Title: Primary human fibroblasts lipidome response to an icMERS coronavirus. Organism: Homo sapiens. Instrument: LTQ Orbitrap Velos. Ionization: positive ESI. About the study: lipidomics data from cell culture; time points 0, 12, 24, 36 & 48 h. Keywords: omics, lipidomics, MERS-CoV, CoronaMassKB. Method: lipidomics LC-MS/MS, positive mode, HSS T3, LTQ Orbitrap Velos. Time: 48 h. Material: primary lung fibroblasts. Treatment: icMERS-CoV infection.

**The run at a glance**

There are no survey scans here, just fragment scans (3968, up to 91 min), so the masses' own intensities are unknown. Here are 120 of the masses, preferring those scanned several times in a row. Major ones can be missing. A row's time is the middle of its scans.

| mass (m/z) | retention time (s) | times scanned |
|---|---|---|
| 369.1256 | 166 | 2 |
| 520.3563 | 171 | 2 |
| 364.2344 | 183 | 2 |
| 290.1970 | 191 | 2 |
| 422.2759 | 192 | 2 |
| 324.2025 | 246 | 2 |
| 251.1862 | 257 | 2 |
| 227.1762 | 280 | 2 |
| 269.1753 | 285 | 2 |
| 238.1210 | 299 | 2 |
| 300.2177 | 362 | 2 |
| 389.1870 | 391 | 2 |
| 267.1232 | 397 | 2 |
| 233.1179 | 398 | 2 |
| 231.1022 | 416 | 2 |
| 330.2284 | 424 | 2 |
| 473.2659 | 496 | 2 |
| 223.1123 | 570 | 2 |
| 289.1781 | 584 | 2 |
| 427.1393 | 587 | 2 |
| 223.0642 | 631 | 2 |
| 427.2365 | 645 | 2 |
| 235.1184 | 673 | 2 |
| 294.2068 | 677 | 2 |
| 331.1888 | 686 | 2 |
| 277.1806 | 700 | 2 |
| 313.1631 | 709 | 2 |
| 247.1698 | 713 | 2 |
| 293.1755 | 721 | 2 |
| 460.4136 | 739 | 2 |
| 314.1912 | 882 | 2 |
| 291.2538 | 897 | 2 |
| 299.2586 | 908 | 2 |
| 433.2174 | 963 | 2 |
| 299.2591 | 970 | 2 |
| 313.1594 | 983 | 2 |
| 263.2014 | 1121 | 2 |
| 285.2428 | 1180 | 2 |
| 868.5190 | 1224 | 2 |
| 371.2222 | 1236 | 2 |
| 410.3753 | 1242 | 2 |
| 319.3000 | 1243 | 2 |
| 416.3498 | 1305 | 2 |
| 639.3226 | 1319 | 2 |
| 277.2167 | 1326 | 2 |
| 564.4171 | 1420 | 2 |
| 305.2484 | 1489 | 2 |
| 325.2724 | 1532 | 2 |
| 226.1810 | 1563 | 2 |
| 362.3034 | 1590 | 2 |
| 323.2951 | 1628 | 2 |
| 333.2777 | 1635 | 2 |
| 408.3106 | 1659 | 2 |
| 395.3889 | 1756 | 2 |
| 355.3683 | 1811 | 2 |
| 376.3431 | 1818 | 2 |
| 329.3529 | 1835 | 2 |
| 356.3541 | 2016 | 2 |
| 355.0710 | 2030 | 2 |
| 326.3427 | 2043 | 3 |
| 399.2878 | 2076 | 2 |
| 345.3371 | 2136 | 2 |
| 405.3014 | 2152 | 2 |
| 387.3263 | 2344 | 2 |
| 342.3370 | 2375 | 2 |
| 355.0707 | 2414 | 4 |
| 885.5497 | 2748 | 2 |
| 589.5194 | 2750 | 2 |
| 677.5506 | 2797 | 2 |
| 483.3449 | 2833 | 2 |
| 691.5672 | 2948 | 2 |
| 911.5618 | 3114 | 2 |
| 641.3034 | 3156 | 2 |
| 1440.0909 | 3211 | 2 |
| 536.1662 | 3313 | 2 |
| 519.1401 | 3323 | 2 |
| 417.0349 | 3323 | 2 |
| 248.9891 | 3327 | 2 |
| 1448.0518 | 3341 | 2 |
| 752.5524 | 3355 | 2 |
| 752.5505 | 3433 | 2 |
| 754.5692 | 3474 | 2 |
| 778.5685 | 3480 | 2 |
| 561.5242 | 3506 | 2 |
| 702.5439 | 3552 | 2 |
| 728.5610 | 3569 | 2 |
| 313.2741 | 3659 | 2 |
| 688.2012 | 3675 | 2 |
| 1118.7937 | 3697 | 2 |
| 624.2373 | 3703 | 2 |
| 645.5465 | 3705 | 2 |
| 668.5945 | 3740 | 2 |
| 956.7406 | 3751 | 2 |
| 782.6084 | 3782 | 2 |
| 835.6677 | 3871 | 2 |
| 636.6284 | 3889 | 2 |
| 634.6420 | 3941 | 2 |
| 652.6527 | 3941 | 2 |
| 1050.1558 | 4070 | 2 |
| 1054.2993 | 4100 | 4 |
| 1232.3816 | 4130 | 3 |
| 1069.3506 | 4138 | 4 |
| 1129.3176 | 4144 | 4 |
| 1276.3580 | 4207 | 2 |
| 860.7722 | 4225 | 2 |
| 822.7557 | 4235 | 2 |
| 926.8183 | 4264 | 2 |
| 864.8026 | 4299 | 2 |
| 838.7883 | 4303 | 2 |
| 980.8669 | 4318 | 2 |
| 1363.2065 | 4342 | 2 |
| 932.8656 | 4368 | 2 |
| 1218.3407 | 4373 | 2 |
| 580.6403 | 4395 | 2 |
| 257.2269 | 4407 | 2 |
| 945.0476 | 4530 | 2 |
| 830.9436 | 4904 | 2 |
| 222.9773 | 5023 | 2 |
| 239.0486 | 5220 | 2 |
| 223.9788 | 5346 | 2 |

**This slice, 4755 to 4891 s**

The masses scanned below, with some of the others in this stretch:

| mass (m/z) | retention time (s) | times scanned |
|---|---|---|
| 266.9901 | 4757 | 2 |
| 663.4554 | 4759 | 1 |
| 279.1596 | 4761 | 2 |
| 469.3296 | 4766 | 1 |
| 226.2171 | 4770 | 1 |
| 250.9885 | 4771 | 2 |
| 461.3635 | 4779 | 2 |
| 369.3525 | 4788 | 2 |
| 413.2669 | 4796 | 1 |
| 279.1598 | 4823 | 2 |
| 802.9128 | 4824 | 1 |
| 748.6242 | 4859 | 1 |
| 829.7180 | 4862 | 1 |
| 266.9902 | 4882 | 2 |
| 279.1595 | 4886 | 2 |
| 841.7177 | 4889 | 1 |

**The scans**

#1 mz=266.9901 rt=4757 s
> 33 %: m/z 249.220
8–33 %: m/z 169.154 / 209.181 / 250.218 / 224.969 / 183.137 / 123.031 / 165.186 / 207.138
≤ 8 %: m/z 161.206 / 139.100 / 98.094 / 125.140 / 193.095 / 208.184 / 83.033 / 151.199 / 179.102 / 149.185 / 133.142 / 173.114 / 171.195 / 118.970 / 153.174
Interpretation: Likely inorganic or metal-containing ion. A better scan would help confirm this.

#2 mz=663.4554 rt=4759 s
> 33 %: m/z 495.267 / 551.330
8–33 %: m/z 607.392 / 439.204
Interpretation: Mass differences fit C4H8 to 607.392. Peaks explained: 607.392 C38H56O4P+, 551.330 C34H48O4P+, 495.267 C30H40O4P+, 439.204 C26H32O4P+. [M+H]+ of C42H63O4P, probably Tris(2,4-di-tert-butylphenyl)phosphate, CC(C)(C)c1ccc(OP(=O)(Oc2ccc(C(C)(C)C)cc2C(C)(C)C)Oc2ccc(C(C)(C)C)cc2C(C)(C)C)c(C(C)(C)C)c1.
Possible structures for C42H63O4P [M+H]+ (probability): Tris(2,4-di-tert-butylphenyl)phosphate, CC(C)(C)c1ccc(OP(=O)(Oc2ccc(C(C)(C)C)cc2C(C)(C)C)Oc2ccc(C(C)(C)C)cc2C(C)(C)C)c(C(C)(C)C)c1 (80%) | tris(3,5-ditert-butylphenyl) phosphate, CC(C)(C)c1cc(OP(=O)(Oc2cc(C(C)(C)C)cc(C(C)(C)C)c2)Oc2cc(C(C)(C)C)cc(C(C)(C)C)c2)cc(C(C)(C)C)c1 (4%) | not listed (16%)

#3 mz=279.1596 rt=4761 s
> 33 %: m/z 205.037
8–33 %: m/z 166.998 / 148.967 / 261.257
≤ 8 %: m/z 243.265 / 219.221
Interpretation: The ion is C16H23O4+. A better scan would help confirm this. Some main peaks are unassigned, so the spectrum may be mixed.

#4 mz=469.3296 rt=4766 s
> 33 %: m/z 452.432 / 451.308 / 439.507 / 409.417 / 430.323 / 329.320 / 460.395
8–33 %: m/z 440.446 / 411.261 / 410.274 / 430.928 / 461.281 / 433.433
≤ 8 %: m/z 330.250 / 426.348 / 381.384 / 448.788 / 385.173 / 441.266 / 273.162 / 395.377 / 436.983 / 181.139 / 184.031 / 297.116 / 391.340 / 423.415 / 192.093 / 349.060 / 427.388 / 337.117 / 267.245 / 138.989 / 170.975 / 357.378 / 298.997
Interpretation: Tentative composition C28H46NaO4+. Another ion of the same compound would help confirm this.

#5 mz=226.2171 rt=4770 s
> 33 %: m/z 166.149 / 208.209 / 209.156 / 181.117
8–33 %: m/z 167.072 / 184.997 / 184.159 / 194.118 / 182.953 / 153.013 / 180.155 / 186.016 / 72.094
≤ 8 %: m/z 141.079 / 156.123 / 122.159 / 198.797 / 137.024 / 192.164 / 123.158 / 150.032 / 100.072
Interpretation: Tentative composition C14H28NO+. A better scan would help confirm this. Some main peaks are unassigned, so the spectrum may be mixed.

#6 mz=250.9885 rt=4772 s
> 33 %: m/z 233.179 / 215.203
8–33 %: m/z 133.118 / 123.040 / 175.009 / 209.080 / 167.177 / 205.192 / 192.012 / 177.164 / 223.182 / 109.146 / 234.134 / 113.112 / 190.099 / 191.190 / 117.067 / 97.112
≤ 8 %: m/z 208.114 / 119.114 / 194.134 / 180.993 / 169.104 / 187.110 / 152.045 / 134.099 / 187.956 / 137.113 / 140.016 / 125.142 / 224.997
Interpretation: Likely inorganic or metal-containing ion. A better scan would help confirm this.

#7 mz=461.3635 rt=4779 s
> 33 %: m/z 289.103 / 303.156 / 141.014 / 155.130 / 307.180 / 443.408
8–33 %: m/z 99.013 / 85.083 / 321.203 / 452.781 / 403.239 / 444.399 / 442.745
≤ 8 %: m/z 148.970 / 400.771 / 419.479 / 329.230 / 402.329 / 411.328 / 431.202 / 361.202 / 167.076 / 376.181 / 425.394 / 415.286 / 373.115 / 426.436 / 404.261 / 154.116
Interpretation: Tentative composition C29H49O4+. A better scan would help confirm this. Some main peaks are unassigned, so the spectrum may be mixed.

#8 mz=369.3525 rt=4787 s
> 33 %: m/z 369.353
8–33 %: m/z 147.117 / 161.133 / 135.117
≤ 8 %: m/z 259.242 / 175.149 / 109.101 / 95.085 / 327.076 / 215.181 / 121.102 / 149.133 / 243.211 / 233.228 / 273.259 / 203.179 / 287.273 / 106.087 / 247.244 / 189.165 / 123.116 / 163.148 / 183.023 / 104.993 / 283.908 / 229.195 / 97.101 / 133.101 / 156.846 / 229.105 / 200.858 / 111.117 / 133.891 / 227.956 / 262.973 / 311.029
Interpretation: Fragments: 259.242 C19H31+, 175.149 C13H19+, 161.133 C12H17+, 147.117 C11H15+, 135.117 C10H15+, 109.101 C8H13+. The ion is C27H45+.

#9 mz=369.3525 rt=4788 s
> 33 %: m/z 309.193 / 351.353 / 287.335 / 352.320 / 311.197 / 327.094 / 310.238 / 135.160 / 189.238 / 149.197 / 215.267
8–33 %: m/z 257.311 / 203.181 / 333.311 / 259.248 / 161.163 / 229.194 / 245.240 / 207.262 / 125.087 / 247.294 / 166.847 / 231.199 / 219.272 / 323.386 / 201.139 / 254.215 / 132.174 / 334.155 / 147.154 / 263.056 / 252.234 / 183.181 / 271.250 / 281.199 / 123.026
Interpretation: The ion is C27H45+. A better scan would help confirm this. Some main peaks are unassigned, so the spectrum may be mixed.

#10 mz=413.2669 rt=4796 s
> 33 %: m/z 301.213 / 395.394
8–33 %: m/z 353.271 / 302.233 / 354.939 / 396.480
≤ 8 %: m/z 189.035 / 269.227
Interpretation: Assigned product ions: 353.271 C21H37O4+, 301.213 C18H30NaO2+, 269.227 C20H29+. Tentative composition C24H38NaO4+.
Possible structures for C24H38O4 [M+Na]+ (probability): Diisooctyl phthalate, CC(C)CCCCCOC(=O)c1ccccc1C(=O)OCCCCCC(C)C (7%) | Dioctyl Phthalate, CCCCCCCCOC(=O)c1ccccc1C(=O)OCCCCCCCC (4%) | not listed (89%)

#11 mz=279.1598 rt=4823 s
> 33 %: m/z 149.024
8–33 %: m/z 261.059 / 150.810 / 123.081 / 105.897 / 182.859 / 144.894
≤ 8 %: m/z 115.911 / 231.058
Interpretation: Peaks explained: 149.024 C8H5O3+, 123.081 C8H11O+. Ion C16H23O4+, likely [M+H]+ of C16H22O4; structure open.

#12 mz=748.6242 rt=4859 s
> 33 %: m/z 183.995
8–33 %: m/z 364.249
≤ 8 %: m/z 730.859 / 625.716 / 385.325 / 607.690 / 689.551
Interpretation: Formula candidates: C42H87NO7P+ 0.61. Top candidate: [M+H]+ of C42H86NO7P.

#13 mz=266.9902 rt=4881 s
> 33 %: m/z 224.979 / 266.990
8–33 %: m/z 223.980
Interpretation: Likely inorganic or metal-containing ion.

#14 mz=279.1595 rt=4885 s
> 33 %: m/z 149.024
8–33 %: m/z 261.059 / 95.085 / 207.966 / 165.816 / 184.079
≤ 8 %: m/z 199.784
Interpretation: Assigned ions: 149.024 C8H5O3+, 95.085 C7H11+. Ion C16H23O4+, likely [M+H]+ of C16H22O4; structure open. Class: Benzene and substituted derivatives.

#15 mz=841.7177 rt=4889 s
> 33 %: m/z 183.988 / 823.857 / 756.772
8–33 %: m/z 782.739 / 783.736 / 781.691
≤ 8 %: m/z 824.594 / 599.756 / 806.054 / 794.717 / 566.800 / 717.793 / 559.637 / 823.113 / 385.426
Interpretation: Tentative composition C49H98N2O6P+. A better scan would help confirm this.

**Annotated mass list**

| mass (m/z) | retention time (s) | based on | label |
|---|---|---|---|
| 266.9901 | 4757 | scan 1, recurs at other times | probably an inorganic or metal-containing ion (perhaps background, or a peak's tail) |
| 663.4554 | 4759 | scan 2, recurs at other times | likely Tris(2,4-di-tert-butylphenyl)phosphate, C42H63O4P [M+H]+, usually a lab contaminant (perhaps background, or a peak's tail) |
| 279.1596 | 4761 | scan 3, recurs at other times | probably C16H23O4+ (the spectrum may be mixed) (perhaps background, or a peak's tail) |
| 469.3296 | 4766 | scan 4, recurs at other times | tentatively C28H46NaO4+ (perhaps background, or a peak's tail) |
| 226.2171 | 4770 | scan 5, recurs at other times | tentatively C14H28NO+ (the spectrum may be mixed) (perhaps background, or a peak's tail) |
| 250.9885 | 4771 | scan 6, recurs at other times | probably an inorganic or metal-containing ion (perhaps background, or a peak's tail) |
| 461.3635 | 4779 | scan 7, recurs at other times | tentatively C29H49O4+ (the spectrum may be mixed) (perhaps background, or a peak's tail) |
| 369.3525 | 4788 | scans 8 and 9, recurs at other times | C27H45+ (perhaps background, or a peak's tail) |
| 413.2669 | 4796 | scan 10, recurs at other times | tentatively C24H38NaO4+ (perhaps background, or a peak's tail) |
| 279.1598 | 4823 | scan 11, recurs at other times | probably C16H22O4 [M+H]+ (perhaps background, or a peak's tail) |
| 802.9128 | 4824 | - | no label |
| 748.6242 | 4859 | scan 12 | no label |
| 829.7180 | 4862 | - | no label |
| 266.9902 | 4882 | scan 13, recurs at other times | probably an inorganic or metal-containing ion (perhaps background, or a peak's tail) |
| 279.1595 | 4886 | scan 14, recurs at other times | probably C16H22O4 [M+H]+ (perhaps background, or a peak's tail) |
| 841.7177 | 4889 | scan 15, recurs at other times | tentatively C49H98N2O6P+ (perhaps background, or a peak's tail) |